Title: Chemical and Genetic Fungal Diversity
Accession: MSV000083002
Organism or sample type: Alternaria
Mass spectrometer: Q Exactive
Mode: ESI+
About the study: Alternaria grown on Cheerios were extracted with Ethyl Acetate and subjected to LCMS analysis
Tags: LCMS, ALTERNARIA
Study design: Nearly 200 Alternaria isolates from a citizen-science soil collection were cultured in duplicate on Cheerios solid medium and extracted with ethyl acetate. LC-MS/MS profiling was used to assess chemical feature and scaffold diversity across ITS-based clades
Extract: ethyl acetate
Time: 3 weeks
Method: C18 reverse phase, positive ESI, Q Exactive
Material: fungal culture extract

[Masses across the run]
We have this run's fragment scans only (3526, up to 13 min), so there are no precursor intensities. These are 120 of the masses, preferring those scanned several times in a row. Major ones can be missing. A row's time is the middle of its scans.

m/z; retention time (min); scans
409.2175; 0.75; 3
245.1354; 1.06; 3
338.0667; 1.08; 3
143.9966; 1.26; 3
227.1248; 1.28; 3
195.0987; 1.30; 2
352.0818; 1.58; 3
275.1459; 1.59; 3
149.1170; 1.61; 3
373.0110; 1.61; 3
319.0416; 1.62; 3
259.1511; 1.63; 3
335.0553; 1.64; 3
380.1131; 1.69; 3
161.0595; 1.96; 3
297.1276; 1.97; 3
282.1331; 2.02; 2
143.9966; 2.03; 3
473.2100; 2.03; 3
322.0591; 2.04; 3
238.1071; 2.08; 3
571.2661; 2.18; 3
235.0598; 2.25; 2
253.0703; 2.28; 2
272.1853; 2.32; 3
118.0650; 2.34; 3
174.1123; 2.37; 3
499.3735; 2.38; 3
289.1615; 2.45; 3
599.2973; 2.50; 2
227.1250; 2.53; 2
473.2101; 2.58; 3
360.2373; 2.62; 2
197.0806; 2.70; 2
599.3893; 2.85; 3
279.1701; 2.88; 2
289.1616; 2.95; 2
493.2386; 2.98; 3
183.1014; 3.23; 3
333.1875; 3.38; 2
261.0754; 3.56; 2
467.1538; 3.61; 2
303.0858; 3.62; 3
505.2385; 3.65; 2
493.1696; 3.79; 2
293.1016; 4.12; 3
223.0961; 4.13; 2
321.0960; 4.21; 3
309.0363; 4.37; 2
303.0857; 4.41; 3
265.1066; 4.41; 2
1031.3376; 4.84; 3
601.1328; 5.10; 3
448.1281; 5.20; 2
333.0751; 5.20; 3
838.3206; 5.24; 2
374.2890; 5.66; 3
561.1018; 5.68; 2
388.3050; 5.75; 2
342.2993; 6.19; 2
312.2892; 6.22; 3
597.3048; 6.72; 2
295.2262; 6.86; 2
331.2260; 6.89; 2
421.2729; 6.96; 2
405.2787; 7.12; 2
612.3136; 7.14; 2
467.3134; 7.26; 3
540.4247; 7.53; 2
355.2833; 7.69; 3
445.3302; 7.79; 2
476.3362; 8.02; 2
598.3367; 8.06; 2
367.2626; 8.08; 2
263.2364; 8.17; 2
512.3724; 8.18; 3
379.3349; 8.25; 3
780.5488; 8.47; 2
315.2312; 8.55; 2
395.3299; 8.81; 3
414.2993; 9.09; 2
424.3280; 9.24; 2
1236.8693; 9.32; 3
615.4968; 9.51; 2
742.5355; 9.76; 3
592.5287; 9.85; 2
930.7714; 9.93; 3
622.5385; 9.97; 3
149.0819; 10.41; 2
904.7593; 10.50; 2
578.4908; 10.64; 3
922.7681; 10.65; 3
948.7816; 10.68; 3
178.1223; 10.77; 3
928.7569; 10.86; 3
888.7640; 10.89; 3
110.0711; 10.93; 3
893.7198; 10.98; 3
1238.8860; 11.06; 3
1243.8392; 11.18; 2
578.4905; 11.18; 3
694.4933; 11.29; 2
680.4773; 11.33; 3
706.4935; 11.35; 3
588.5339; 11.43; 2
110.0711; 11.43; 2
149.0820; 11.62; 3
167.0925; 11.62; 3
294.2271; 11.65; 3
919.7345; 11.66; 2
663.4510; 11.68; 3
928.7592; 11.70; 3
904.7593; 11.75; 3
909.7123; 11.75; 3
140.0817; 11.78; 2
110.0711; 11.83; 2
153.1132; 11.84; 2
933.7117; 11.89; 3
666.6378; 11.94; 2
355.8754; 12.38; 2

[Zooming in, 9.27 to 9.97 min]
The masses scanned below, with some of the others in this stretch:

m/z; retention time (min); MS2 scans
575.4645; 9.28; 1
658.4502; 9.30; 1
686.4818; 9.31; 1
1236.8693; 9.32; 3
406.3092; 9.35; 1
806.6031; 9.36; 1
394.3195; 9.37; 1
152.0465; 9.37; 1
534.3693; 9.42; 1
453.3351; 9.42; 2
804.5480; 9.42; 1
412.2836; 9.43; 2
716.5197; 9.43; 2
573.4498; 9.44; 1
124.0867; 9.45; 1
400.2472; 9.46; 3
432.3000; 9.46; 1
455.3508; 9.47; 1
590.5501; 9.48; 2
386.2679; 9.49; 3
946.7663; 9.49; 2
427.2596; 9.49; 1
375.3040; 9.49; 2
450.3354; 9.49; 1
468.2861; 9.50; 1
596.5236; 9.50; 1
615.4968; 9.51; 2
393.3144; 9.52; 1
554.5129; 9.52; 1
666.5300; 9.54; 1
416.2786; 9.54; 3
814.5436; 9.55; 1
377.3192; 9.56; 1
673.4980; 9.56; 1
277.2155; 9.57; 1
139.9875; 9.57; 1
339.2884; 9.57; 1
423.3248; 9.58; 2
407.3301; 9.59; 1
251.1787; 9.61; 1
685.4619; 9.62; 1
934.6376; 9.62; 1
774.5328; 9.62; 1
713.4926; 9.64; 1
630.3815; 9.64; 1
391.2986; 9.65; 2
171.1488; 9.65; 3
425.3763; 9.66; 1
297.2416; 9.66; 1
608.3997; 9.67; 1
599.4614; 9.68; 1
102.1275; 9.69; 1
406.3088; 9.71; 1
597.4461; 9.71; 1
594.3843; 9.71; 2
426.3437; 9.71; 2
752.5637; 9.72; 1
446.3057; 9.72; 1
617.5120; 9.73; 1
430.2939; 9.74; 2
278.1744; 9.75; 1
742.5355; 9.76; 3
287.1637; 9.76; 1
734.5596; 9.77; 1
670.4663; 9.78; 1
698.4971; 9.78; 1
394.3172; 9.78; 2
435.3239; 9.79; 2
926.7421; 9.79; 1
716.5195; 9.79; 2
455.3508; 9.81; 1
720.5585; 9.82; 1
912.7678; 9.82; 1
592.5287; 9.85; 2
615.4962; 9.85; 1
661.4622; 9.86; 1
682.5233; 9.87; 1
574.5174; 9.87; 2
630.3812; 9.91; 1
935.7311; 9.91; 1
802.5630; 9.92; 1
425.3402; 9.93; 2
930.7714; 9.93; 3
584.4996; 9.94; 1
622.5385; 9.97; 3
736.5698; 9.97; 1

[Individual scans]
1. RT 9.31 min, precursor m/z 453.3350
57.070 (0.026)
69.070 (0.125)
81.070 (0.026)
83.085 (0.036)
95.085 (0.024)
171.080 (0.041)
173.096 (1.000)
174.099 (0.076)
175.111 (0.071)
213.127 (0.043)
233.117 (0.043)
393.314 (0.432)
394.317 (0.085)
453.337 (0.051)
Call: Tentatively CC(=O)OC1CCC2(C)C(=CC(=O)C3=C2CCC2(C)C3CCC2C(C)C=CC(C)C(C)C)C1 or a related isomer (C30H44O3, [M+H]+). Class: Steroids and steroid derivatives.
Assigned peaks:
- 453.337: C30H45O3+ precursor
- 393.314: C28H41O+
- 233.117: C14H17O3+
- 213.127: C15H17O+
- 175.111: C12H15O+
- 173.096: C12H13O+
- 171.080: C12H11O+
- 69.070: C5H9+
Possible structures (probability):
- 0.29 CC(=O)OC1CCC2(C)C(=CC(=O)C3=C2CCC2(C)C3CCC2C(C)C=CC(C)C(C)C)C1 as [M+H]+
- 0.06 3-acetyl ergosterol 5,8-endoperoxide, CC(=O)OC1CCC2(C)C3CCC4(C)C(C(C)C=CC(C)C(C)C)CCC4C34C=CC2(C1)OO4 as [M+H-H2O]+
- 0.65 other

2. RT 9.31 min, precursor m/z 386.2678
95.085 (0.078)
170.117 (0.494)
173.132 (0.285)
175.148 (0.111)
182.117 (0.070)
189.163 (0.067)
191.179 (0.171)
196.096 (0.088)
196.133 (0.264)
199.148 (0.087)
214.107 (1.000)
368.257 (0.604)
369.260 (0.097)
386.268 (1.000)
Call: C24H36NO3+; most likely C24H35NO3 as [M+H]+. No structure assigned.
Assigned peaks:
- 386.268: C24H36NO3+ precursor
- 368.257: C24H34NO2+
- 199.148: C15H19+
- 196.133: C11H18NO2+
- 196.096: C10H14NO3+
- 191.179: C14H23+
- 189.163: C14H21+
- 182.117: C10H16NO2+
- 175.148: C13H19+
- 173.132: C13H17+
- 170.117: C9H16NO2+
- 95.085: C7H11+

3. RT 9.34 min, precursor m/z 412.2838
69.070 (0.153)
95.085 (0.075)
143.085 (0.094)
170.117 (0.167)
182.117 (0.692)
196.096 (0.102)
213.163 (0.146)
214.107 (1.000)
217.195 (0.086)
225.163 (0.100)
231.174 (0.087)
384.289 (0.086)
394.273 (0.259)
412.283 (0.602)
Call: Ion formula C26H38NO3+; adduct and structure open. Class: Prenol lipids.
Assigned peaks:
- 412.283: C26H38NO3+ precursor
- 394.273: C26H36NO2+
- 384.289: C25H38NO2+
- 231.174: C16H23O+
- 225.163: C17H21+
- 217.195: C16H25+
- 213.163: C16H21+
- 196.096: C10H14NO3+
- 182.117: C10H16NO2+
- 170.117: C9H16NO2+
- 143.085: C11H11+
- 95.085: C7H11+
- 69.070: C5H9+

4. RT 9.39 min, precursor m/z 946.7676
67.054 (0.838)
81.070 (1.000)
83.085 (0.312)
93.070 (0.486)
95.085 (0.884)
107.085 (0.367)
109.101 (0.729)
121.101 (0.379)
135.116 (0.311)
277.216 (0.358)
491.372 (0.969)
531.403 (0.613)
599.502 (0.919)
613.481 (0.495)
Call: Tentative composition C57H104NO9+.
Assigned peaks:
- 613.481: C39H65O5+
- 599.502: C39H67O4+
- 531.403: C33H55O5+
- 491.372: C30H51O5+
- 277.216: C18H29O2+
- 135.116: C10H15+
- 121.101: C9H13+
- 109.101: C8H13+
- 107.085: C8H11+
- 95.085: C7H11+
- 93.070: C7H9+
- 83.085: C6H11+
- 81.070: C6H9+
- 67.054: C5H7+

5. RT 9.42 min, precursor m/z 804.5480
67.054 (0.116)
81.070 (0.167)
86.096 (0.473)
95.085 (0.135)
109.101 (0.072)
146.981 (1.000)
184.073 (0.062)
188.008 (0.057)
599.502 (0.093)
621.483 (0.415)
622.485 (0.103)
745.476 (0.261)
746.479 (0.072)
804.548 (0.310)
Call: Tentatively the lipid PC 36:4 (C44H80NO8P, [M+Na]+).
Assigned peaks:
- 804.548: C44H80NNaO8P+ precursor
- 745.476: C41H71NaO8P+
- 188.008: C4H8NNaO4P+
- 146.981: C2H5NaO4P+
- 109.101: C8H13+
- 95.085: C7H11+
- 86.096: C5H12N+
- 81.070: C6H9+
- 67.054: C5H7+

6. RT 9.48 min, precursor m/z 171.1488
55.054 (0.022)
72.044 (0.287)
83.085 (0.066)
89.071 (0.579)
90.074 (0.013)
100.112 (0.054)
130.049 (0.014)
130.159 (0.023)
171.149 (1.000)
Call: C9H19N2O+; most likely C9H18N2O as [M+H]+. No structure assigned.
Assigned peaks:
- 171.149: C9H19N2O+ precursor
- 100.112: C6H14N+
- 89.071: C3H9N2O+
- 83.085: C6H11+
- 72.044: C3H6NO+
Possible structures for C9H18N2O [M+H]+ (probability):
- 0.28 3-Cyclohexyl-1,1-dimethylurea, CN(C)C(=O)NC1CCCCC1
- 0.72 other

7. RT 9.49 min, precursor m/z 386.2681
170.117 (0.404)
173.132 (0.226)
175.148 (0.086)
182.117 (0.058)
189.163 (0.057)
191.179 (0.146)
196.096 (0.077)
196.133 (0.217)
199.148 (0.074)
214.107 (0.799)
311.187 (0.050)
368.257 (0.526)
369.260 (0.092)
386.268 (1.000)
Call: C24H36NO3+; most likely C24H35NO3 as [M+H]+. No structure assigned.
Assigned peaks:
- 386.268: C24H36NO3+ precursor
- 368.257: C24H34NO2+
- 199.148: C15H19+
- 196.133: C11H18NO2+
- 196.096: C10H14NO3+
- 191.179: C14H23+
- 189.163: C14H21+
- 182.117: C10H16NO2+
- 175.148: C13H19+
- 173.132: C13H17+
- 170.117: C9H16NO2+

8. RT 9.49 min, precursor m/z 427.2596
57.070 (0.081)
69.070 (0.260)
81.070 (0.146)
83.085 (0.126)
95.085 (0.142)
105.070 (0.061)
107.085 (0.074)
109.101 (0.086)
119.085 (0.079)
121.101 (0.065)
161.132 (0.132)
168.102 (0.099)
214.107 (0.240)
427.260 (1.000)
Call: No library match. Tentative formulas, best first: C25H35N2O4+ 0.10. By mass alone: 161.132 C12H17+, 121.101 C9H13+, 119.085 C9H11+, 109.101 C8H13+, 107.085 C8H11+, 105.070 C8H9+, 95.085 C7H11+, 83.085 C6H11+, 81.070 C6H9+, 69.070 C5H9+, 57.070 C4H9+.

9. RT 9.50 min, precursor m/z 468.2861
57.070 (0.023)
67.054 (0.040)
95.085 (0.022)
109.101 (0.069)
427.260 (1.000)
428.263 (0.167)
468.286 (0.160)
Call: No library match. Tentative formulas, best first: C25H43NO5P+ 0.23. By mass alone: 109.101 C8H13+.

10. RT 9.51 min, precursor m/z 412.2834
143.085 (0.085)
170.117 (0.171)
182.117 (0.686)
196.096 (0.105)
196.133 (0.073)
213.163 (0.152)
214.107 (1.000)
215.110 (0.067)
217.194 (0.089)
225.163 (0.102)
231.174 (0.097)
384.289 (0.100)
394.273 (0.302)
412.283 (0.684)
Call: Ion formula C26H38NO3+; adduct and structure open. Class: Prenol lipids.
Assigned peaks:
- 412.283: C26H38NO3+ precursor
- 394.273: C26H36NO2+
- 384.289: C25H38NO2+
- 231.174: C16H23O+
- 225.163: C17H21+
- 217.194: C16H25+
- 213.163: C16H21+
- 196.133: C11H18NO2+
- 196.096: C10H14NO3+
- 182.117: C10H16NO2+
- 170.117: C9H16NO2+
- 143.085: C11H11+

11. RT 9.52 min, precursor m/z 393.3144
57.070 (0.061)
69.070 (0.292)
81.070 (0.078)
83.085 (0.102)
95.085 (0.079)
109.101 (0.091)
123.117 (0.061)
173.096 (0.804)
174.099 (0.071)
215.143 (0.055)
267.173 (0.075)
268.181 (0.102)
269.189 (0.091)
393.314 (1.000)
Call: Ion formula C28H41O+; adduct and structure open.
Assigned peaks:
- 393.314: C28H41O+ precursor
- 269.189: C19H25O+
- 268.181: C19H24O+•
- 267.173: C19H23O+
- 215.143: C15H19O+
- 173.096: C12H13O+
- 123.117: C9H15+
- 109.101: C8H13+
- 95.085: C7H11+
- 83.085: C6H11+
- 81.070: C6H9+
- 69.070: C5H9+
- 57.070: C4H9+

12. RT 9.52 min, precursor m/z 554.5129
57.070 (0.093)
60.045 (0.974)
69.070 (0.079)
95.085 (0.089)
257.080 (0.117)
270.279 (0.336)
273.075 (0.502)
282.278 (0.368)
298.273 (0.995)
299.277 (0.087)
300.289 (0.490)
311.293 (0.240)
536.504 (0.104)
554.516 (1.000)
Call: Ion formula C34H68NO4+; adduct and structure open.
Assigned peaks:
- 554.516: C34H68NO4+ precursor
- 536.504: C34H66NO3+
- 311.293: C20H39O2+
- 300.289: C18H38NO2+
- 298.273: C18H36NO2+
- 282.278: C18H36NO+
- 270.279: C17H36NO+
- 95.085: C7H11+
- 69.070: C5H9+
- 60.045: C2H6NO+
- 57.070: C4H9+

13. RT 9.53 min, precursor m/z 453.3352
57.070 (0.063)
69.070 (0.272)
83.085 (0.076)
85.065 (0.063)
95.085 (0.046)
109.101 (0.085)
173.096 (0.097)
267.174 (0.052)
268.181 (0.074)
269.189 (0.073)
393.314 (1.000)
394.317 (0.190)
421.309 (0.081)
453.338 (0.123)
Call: Ion formula C30H45O3+; adduct and structure open.
Assigned peaks:
- 453.338: C30H45O3+ precursor
- 421.309: C29H41O2+
- 393.314: C28H41O+
- 269.189: C19H25O+
- 267.174: C19H23O+
- 173.096: C12H13O+
- 109.101: C8H13+
- 95.085: C7H11+
- 85.065: C5H9O+
- 83.085: C6H11+
- 69.070: C5H9+
- 57.070: C4H9+

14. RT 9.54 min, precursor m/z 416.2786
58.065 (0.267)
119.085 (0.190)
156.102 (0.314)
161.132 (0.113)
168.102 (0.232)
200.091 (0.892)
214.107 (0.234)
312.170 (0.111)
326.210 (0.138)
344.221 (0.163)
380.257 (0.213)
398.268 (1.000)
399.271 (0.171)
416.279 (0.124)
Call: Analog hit: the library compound | CCC(C)c1c(O)c(C(=O)C2C3C(C)CC(C)CC3C=CC2C2(C)OC2C)c(O)n1C | [M+H]+ | delta -14.0157 | -CH2. Ion C25H38NO4+, neutral C25H37NO4. The link is tentative.
Assigned peaks:
- 416.279: C25H38NO4+ precursor
- 398.268: C25H36NO3+
- 380.257: C25H34NO2+
- 344.221: C21H30NO3+
- 326.210: C21H28NO2+
- 214.107: C10H16NO4+
- 200.091: C9H14NO4+
- 168.102: C9H14NO2+
- 161.132: C12H17+
- 156.102: C8H14NO2+
- 119.085: C9H11+

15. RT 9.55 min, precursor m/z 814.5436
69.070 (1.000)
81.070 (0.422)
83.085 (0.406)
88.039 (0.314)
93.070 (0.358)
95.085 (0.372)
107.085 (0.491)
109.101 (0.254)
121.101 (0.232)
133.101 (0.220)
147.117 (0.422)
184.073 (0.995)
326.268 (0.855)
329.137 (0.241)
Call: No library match. Formula: undetermined. By mass alone: 147.117 C11H15+, 133.101 C10H13+, 121.101 C9H13+, 109.101 C8H13+, 107.085 C8H11+, 95.085 C7H11+, 93.070 C7H9+, 88.039 C3H6NO2+, 83.085 C6H11+, 81.070 C6H9+, 69.070 C5H9+.

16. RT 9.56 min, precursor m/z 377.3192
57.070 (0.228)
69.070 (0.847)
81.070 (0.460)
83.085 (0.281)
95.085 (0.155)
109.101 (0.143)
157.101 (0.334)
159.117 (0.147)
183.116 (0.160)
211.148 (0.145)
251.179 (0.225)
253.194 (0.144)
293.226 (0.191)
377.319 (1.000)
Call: Ion formula C28H41+; adduct and structure open. Class: Steroids and steroid derivatives.
Assigned peaks:
- 377.319: C28H41+ precursor
- 293.226: C22H29+
- 253.194: C19H25+
- 251.179: C19H23+
- 211.148: C16H19+
- 183.116: C14H15+
- 159.117: C12H15+
- 157.101: C12H13+
- 109.101: C8H13+
- 95.085: C7H11+
- 83.085: C6H11+
- 81.070: C6H9+
- 69.070: C5H9+
- 57.070: C4H9+

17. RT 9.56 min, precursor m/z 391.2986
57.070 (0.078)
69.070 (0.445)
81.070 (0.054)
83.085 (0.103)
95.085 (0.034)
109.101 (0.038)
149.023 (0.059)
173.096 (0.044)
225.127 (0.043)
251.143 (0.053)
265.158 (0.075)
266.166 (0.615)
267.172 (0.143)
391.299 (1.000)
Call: Tentative composition C28H39O+. Another ion of the same compound would help confirm this.
Assigned peaks:
- 391.299: C28H39O+ precursor
- 266.166: C19H22O+•
- 265.158: C19H21O+
- 251.143: C18H19O+
- 225.127: C16H17O+
- 173.096: C12H13O+
- 109.101: C8H13+
- 95.085: C7H11+
- 83.085: C6H11+
- 81.070: C6H9+
- 69.070: C5H9+
- 57.070: C4H9+

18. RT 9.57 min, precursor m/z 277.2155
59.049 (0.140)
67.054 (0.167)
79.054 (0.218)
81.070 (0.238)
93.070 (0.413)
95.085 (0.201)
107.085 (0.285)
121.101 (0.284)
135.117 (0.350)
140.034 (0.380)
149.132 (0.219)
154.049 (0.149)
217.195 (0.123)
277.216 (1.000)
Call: Ion formula C18H29O2+; adduct and structure open.
Assigned peaks:
- 277.216: C18H29O2+ precursor
- 217.195: C16H25+
- 149.132: C11H17+
- 135.117: C10H15+
- 121.101: C9H13+
- 107.085: C8H11+
- 95.085: C7H11+
- 93.070: C7H9+
- 81.070: C6H9+
- 79.054: C6H7+
- 67.054: C5H7+
- 59.049: C3H7O+

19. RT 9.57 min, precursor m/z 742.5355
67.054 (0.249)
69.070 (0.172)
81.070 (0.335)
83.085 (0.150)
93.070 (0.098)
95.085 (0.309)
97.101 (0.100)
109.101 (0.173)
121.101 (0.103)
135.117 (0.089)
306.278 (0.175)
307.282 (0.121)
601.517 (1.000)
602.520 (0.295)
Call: [M+H]+ of PE 36:3, C41H76NO8P (rule-based lipid annotation).
Assigned peaks:
- 601.517: C39H69O4+
- 306.278: C20H36NO+
- 135.117: C10H15+
- 121.101: C9H13+
- 109.101: C8H13+
- 97.101: C7H13+
- 95.085: C7H11+
- 93.070: C7H9+
- 83.085: C6H11+
- 81.070: C6H9+
- 69.070: C5H9+
- 67.054: C5H7+

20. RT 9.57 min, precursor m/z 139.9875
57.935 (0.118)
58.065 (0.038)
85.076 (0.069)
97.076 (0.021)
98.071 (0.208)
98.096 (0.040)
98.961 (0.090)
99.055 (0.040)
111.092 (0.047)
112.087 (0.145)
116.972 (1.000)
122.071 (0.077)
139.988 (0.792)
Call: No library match. Formula: undetermined.

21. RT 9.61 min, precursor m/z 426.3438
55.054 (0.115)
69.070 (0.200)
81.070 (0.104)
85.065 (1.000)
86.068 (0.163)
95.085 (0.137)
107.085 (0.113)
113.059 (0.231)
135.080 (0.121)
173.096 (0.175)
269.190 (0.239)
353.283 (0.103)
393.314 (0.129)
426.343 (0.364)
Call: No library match. Formula: undetermined. By mass alone: 135.080 C9H11O+, 113.059 C6H9O2+, 107.085 C8H11+, 95.085 C7H11+, 85.065 C5H9O+, 81.070 C6H9+, 69.070 C5H9+, 55.054 C4H7+.

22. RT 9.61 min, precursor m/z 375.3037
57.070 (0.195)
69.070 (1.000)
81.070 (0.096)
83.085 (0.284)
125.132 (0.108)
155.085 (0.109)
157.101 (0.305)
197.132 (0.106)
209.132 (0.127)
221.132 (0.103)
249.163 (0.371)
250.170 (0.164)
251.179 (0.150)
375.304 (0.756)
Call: Ion formula C28H39+; adduct and structure open.
Assigned peaks:
- 375.304: C28H39+ precursor
- 251.179: C19H23+
- 249.163: C19H21+
- 221.132: C17H17+
- 209.132: C16H17+
- 197.132: C15H17+
- 157.101: C12H13+
- 155.085: C12H11+
- 125.132: C9H17+
- 83.085: C6H11+
- 81.070: C6H9+
- 69.070: C5H9+
- 57.070: C4H9+

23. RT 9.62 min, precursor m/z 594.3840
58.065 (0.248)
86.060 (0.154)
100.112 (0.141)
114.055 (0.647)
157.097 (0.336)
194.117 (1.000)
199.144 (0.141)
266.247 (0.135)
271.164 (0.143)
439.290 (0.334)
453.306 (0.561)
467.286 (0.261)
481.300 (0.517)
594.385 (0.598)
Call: C30H52N5O7+; most likely C30H51N5O7 as [M+H]+. No structure assigned. Class: Peptidomimetics.
Assigned peaks:
- 594.385: C30H52N5O7+ precursor
- 481.300: C24H41N4O6+
- 467.286: C23H39N4O6+
- 453.306: C23H41N4O5+
- 439.290: C22H39N4O5+
- 271.164: C13H23N2O4+
- 266.247: C17H32NO+
- 199.144: C10H19N2O2+
- 194.117: C11H16NO2+
- 157.097: C7H13N2O2+
- 114.055: C5H8NO2+
- 100.112: C6H14N+
- 86.060: C4H8NO+
- 58.065: C3H8N+
Possible structures for C30H51N5O7 [M+H]+ (probability):
- 0.10 Destruxin B, CCC(C)C1N=C(O)C2CCCN2C(=O)C(CC(C)C)OC(=O)CCN=C(O)C(C)N(C)C(=O)C(C(C)C)N(C)C1=O
- 0.05 Bursaphelocide-B, CCC(C)C1N=C(O)C2CCCN2C(=O)C(C(C)CC)OC(=O)CCN=C(O)C(C)N(C)C(=O)C(C(C)C)N(C)C1=O
- 0.85 other

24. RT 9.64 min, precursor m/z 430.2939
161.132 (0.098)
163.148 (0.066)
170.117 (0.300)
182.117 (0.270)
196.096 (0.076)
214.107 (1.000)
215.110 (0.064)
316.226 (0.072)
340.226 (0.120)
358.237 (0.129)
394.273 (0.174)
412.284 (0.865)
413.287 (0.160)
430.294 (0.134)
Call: C26H39NO4, [M+H]+, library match (level 2). SMILES CCC(C)c1c(O)c(C(=O)C2C3C(C)CC(C)CC3C=CC2C2(C)OC2C)c(O)n1C.
Assigned peaks:
- 430.294: C26H40NO4+ precursor
- 412.284: C26H38NO3+
- 394.273: C26H36NO2+
- 358.237: C22H32NO3+
- 340.226: C22H30NO2+
- 316.226: C20H30NO2+
- 214.107: C10H16NO4+
- 196.096: C10H14NO3+
- 182.117: C10H16NO2+
- 170.117: C9H16NO2+
- 163.148: C12H19+
- 161.132: C12H17+

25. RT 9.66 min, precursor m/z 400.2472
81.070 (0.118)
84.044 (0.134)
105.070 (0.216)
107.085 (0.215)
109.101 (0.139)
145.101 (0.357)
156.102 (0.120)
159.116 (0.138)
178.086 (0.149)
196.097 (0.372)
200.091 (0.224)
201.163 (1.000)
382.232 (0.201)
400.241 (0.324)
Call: Formula C24H33NO4, ion [M+H]+. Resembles Altersetin (CC=CC=CC1C=CC2CC(C)CCC2C1(C)C(O)=C1C(=O)C(C(C)O)N=C1O) but not peak for peak; possibly an isomer. Could also be CC=CC=CC1C=CC2CC(C)CCC2C1(C)C(=O)c1c(O)[nH]c(C(C)O)c1O. Belongs to Organoheterocyclic compounds > Pyrrolines.
Assigned peaks:
- 201.163: C15H21+
- 196.097: C10H14NO3+
- 178.086: C10H12NO2+
- 159.116: C12H15+
- 145.101: C11H13+
- 109.101: C8H13+
- 107.085: C8H11+
- 105.070: C8H9+
- 84.044: C4H6NO+
- 81.070: C6H9+

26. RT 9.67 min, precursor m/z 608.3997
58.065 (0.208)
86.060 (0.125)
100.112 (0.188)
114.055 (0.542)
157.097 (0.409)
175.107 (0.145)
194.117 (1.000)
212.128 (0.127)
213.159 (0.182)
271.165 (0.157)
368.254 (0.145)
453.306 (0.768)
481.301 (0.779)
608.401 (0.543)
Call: C31H54N5O7+; most likely C31H53N5O7 as [M+H]+. No structure assigned. Class: Peptidomimetics.
Assigned peaks:
- 608.401: C31H54N5O7+ precursor
- 481.301: C24H41N4O6+
- 453.306: C23H41N4O5+
- 368.254: C19H34N3O4+
- 271.165: C13H23N2O4+
- 213.159: C11H21N2O2+
- 212.128: C11H18NO3+
- 194.117: C11H16NO2+
- 175.107: C7H15N2O3+
- 157.097: C7H13N2O2+
- 114.055: C5H8NO2+
- 100.112: C6H14N+
- 86.060: C4H8NO+
- 58.065: C3H8N+
Possible structures for C31H53N5O7 [M+H]+ (probability):
- 0.07 CCC(C)C1NC(=O)C2CCCN2C(=O)C(C(C)CC)OC(=O)CCNC(=O)C(C)N(C)C(=O)C(C(C)CC)N(C)C1=O
- 0.06 CCC(C)C1N=C(O)C2CCCN2C(=O)C(CC(C)C)OC(=O)CCN=C(O)C(C)N(C)C(=O)C(C(C)CC)N(C)C1=O
- 0.87 other

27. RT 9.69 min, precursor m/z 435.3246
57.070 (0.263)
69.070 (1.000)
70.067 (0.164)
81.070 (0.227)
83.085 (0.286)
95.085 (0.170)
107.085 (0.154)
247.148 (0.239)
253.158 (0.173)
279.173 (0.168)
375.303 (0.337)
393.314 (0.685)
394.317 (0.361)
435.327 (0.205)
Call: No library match. Formula: undetermined. Mass differences fit C2H2O to 393.314, C2H4O2 to 375.303. By mass alone: 107.085 C8H11+, 95.085 C7H11+, 83.085 C6H11+, 81.070 C6H9+, 69.070 C5H9+, 57.070 C4H9+.

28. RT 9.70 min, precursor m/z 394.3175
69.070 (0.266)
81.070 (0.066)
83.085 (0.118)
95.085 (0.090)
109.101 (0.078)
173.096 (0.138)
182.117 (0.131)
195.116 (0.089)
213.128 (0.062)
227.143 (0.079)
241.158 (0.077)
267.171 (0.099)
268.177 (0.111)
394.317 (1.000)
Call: Tentative composition C28H41O+. What was isolated is the M+1 isotope of that ion.

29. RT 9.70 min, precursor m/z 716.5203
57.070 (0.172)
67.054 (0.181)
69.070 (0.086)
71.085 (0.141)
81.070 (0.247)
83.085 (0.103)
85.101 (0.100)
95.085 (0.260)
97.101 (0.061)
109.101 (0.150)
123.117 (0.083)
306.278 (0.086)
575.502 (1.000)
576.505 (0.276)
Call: [M+H]+ of PE 34:2, C39H74NO8P (rule-based lipid annotation).
Assigned peaks:
- 575.502: C37H67O4+
- 306.278: C20H36NO+
- 123.117: C9H15+
- 109.101: C8H13+
- 97.101: C7H13+
- 95.085: C7H11+
- 85.101: C6H13+
- 83.085: C6H11+
- 81.070: C6H9+
- 71.085: C5H11+
- 69.070: C5H9+
- 67.054: C5H7+
- 57.070: C4H9+

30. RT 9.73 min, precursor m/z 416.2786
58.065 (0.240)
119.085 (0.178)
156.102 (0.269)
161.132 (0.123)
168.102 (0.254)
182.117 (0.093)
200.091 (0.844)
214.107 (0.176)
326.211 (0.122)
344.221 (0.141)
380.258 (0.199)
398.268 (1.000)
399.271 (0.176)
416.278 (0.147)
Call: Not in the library, but it fragments like a known compound (CCC(C)c1c(O)c(C(=O)C2C3C(C)CC(C)CC3C=CC2C2(C)OC2C)c(O)n1C) offset by -14.0157 = -CH2. Likely C25H37NO4, observed as [M+H]+. The scaffold is a hypothesis.
Assigned peaks:
- 416.278: C25H38NO4+ precursor
- 398.268: C25H36NO3+
- 380.258: C25H34NO2+
- 344.221: C21H30NO3+
- 326.211: C21H28NO2+
- 214.107: C10H16NO4+
- 200.091: C9H14NO4+
- 182.117: C10H16NO2+
- 168.102: C9H14NO2+
- 161.132: C12H17+
- 156.102: C8H14NO2+
- 119.085: C9H11+

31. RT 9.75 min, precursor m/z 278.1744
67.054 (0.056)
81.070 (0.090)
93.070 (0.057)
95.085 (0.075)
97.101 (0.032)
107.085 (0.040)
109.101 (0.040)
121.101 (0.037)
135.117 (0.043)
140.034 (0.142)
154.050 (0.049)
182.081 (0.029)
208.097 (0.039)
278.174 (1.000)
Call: C16H24NO3+; most likely C16H23NO3 as [M+H]+. No structure assigned.
Assigned peaks:
- 278.174: C16H24NO3+ precursor
- 208.097: C11H14NO3+
- 182.081: C9H12NO3+
- 154.050: C7H8NO3+
- 140.034: C6H6NO3+
- 135.117: C10H15+
- 121.101: C9H13+
- 109.101: C8H13+
- 107.085: C8H11+
- 97.101: C7H13+
- 95.085: C7H11+
- 93.070: C7H9+
- 81.070: C6H9+
- 67.054: C5H7+
Possible structures for C16H23NO3 [M+H]+ (probability):
- 0.18 Cordypyridone B, C=CC1(C)CC(C)CC(C)C1c1c(O)ccn(O)c1=O
- 0.08 CC1CC(C)C2c3c(ccn(O)c3=O)OC(C)C2(C)C1
- 0.04 Asperpyridone A, COn1ccc2c(c1=O)C1C(C)CC(C)CC1C(C)O2
- 0.04 Hypocrellutin A, CC1CC(C)C2c3c(ccn(O)c3=O)OC(C)(C1)C2C
- 0.03 Methyl pyridoxatin, C=CC1CC(C)CC(C)C1c1c(O)ccn(OC)c1=O
- 0.63 other

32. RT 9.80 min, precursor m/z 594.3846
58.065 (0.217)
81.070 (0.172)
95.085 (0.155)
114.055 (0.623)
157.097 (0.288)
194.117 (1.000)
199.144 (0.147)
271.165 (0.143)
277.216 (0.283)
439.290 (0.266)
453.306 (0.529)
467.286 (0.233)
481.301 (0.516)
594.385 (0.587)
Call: C30H52N5O7+; most likely C30H51N5O7 as [M+H]+. No structure assigned. Class: Peptidomimetics.
Assigned peaks:
- 594.385: C30H52N5O7+ precursor
- 481.301: C24H41N4O6+
- 467.286: C23H39N4O6+
- 453.306: C23H41N4O5+
- 439.290: C22H39N4O5+
- 277.216: C18H29O2+
- 271.165: C13H23N2O4+
- 199.144: C10H19N2O2+
- 194.117: C11H16NO2+
- 157.097: C7H13N2O2+
- 114.055: C5H8NO2+
- 95.085: C7H11+
- 81.070: C6H9+
- 58.065: C3H8N+

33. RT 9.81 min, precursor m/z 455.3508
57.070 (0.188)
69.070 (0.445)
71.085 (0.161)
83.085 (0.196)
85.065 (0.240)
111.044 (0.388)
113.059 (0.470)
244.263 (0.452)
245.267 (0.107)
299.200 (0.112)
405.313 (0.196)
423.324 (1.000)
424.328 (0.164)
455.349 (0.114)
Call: Ion formula C30H47O3+; adduct and structure open.
Assigned peaks:
- 455.349: C30H47O3+ precursor
- 423.324: C29H43O2+
- 299.200: C20H27O2+
- 113.059: C6H9O2+
- 111.044: C6H7O2+
- 85.065: C5H9O+
- 83.085: C6H11+
- 71.085: C5H11+
- 69.070: C5H9+
- 57.070: C4H9+

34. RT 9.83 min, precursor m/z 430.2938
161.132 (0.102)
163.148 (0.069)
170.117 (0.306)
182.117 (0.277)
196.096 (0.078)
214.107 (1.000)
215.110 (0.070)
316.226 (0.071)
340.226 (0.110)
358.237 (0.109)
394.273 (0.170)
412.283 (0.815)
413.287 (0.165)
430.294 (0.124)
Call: [M+H]+ of C26H39NO4; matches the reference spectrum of CCC(C)c1c(O)c(C(=O)C2C3C(C)CC(C)CC3C=CC2C2(C)OC2C)c(O)n1C.
Assigned peaks:
- 430.294: C26H40NO4+ precursor
- 412.283: C26H38NO3+
- 394.273: C26H36NO2+
- 358.237: C22H32NO3+
- 340.226: C22H30NO2+
- 316.226: C20H30NO2+
- 214.107: C10H16NO4+
- 196.096: C10H14NO3+
- 182.117: C10H16NO2+
- 170.117: C9H16NO2+
- 163.148: C12H19+
- 161.132: C12H17+

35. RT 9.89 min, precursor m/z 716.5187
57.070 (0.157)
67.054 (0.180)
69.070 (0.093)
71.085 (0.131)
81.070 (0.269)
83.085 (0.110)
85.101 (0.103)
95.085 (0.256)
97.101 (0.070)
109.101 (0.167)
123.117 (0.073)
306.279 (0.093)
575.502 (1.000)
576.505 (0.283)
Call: Lipid: PE 34:2 (C39H74NO8P, [M+H]+).
Assigned peaks:
- 575.502: C37H67O4+
- 306.279: C20H36NO+
- 123.117: C9H15+
- 109.101: C8H13+
- 97.101: C7H13+
- 95.085: C7H11+
- 85.101: C6H13+
- 83.085: C6H11+
- 81.070: C6H9+
- 71.085: C5H11+
- 69.070: C5H9+
- 67.054: C5H7+
- 57.070: C4H9+

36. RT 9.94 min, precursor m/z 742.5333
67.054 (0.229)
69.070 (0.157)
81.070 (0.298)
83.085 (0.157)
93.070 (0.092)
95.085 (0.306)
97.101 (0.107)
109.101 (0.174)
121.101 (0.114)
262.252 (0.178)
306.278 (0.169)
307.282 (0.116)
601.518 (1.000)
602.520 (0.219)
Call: PE 36:3, C41H76NO8P, [M+H]+; phosphatidylethanolamine by its class-specific fragments.
Assigned peaks:
- 601.518: C39H69O4+
- 306.278: C20H36NO+
- 262.252: C18H32N+
- 121.101: C9H13+
- 109.101: C8H13+
- 97.101: C7H13+
- 95.085: C7H11+
- 93.070: C7H9+
- 83.085: C6H11+
- 81.070: C6H9+
- 69.070: C5H9+
- 67.054: C5H7+

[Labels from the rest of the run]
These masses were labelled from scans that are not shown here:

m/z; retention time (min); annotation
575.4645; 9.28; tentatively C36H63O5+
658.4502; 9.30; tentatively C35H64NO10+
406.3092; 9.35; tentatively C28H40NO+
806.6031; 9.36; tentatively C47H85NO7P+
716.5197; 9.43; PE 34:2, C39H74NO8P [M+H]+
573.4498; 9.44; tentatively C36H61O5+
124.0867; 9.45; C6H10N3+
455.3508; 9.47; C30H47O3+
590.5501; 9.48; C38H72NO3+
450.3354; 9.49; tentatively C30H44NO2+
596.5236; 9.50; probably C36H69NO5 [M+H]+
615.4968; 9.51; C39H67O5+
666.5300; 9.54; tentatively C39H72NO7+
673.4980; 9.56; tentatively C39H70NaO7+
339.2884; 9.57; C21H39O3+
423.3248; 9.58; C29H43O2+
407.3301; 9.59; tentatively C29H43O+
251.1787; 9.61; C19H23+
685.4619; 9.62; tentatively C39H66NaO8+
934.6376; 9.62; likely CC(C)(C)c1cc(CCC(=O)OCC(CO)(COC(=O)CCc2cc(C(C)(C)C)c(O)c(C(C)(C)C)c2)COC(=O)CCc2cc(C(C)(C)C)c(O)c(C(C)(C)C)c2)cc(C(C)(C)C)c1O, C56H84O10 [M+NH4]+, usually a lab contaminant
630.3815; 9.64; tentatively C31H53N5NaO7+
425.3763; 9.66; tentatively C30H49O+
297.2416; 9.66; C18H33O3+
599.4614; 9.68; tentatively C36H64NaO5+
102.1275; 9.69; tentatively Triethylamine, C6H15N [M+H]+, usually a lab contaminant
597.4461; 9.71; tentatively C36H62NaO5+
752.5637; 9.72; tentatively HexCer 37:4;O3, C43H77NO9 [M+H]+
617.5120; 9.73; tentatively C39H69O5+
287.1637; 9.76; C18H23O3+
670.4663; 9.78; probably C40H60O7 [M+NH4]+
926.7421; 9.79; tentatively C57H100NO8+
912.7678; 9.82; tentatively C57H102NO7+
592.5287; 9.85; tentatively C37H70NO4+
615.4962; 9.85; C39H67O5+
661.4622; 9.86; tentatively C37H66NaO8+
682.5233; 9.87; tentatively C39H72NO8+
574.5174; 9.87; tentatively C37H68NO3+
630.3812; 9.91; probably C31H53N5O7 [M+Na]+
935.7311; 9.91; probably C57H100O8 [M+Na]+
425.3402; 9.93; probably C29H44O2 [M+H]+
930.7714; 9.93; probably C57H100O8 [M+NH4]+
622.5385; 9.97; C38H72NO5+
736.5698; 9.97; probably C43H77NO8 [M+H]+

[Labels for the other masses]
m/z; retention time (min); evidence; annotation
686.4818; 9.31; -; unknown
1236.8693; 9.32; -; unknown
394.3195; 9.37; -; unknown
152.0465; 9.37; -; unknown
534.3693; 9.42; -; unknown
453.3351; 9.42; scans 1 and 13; tentatively CC(=O)OC1CCC2(C)C(=CC(=O)C3=C2CCC2(C)C3CCC2C(C)C=CC(C)C(C)C)C1 or an isomer, C30H44O3 [M+H]+
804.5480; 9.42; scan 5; tentatively PC 36:4, C44H80NO8P [M+Na]+
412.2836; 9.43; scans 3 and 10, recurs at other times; C26H38NO3+ (perhaps background, or a peak's tail)
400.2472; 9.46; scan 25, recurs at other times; tentatively Altersetin or an isomer, C24H33NO4 [M+H]+ (perhaps background, or a peak's tail)
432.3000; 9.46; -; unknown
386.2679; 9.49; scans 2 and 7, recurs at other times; probably C24H35NO3 [M+H]+ (perhaps background, or a peak's tail)
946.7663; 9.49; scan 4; tentatively C57H104NO9+
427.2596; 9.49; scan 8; unknown
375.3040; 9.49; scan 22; C28H39+
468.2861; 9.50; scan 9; unknown
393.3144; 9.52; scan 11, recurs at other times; C28H41O+ (perhaps background, or a peak's tail)
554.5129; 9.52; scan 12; C34H68NO4+
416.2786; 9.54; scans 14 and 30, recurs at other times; probably C25H37NO4 [M+H]+ (perhaps background, or a peak's tail)
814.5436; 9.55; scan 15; unknown
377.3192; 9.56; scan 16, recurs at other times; C28H41+ (perhaps background, or a peak's tail)
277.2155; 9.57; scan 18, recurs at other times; C18H29O2+ (perhaps background, or a peak's tail)
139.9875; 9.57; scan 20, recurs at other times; unknown (perhaps background, or a peak's tail)
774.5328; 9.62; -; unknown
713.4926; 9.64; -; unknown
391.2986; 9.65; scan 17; tentatively C28H39O+
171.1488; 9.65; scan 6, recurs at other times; probably C9H18N2O [M+H]+ (perhaps background, or a peak's tail)
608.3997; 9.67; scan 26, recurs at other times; probably C31H53N5O7 [M+H]+ (perhaps background, or a peak's tail)
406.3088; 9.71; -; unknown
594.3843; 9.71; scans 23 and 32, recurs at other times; probably C30H51N5O7 [M+H]+ (perhaps background, or a peak's tail)
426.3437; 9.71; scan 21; unknown
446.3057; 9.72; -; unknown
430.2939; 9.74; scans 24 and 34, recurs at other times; putatively CCC(C)c1c(O)c(C(=O)C2C3C(C)CC(C)CC3C=CC2C2(C)OC2C)c(O)n1C, C26H39NO4 [M+H]+ (perhaps background, or a peak's tail)
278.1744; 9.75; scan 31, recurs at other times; probably C16H23NO3 [M+H]+ (perhaps background, or a peak's tail)
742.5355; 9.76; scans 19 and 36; PE 36:3, C41H76NO8P [M+H]+
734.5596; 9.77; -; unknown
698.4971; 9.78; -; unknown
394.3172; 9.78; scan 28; perhaps an isotope peak of C28H41O+
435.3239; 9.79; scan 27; unknown
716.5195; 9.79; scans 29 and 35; PE 34:2, C39H74NO8P [M+H]+
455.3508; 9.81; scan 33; C30H47O3+
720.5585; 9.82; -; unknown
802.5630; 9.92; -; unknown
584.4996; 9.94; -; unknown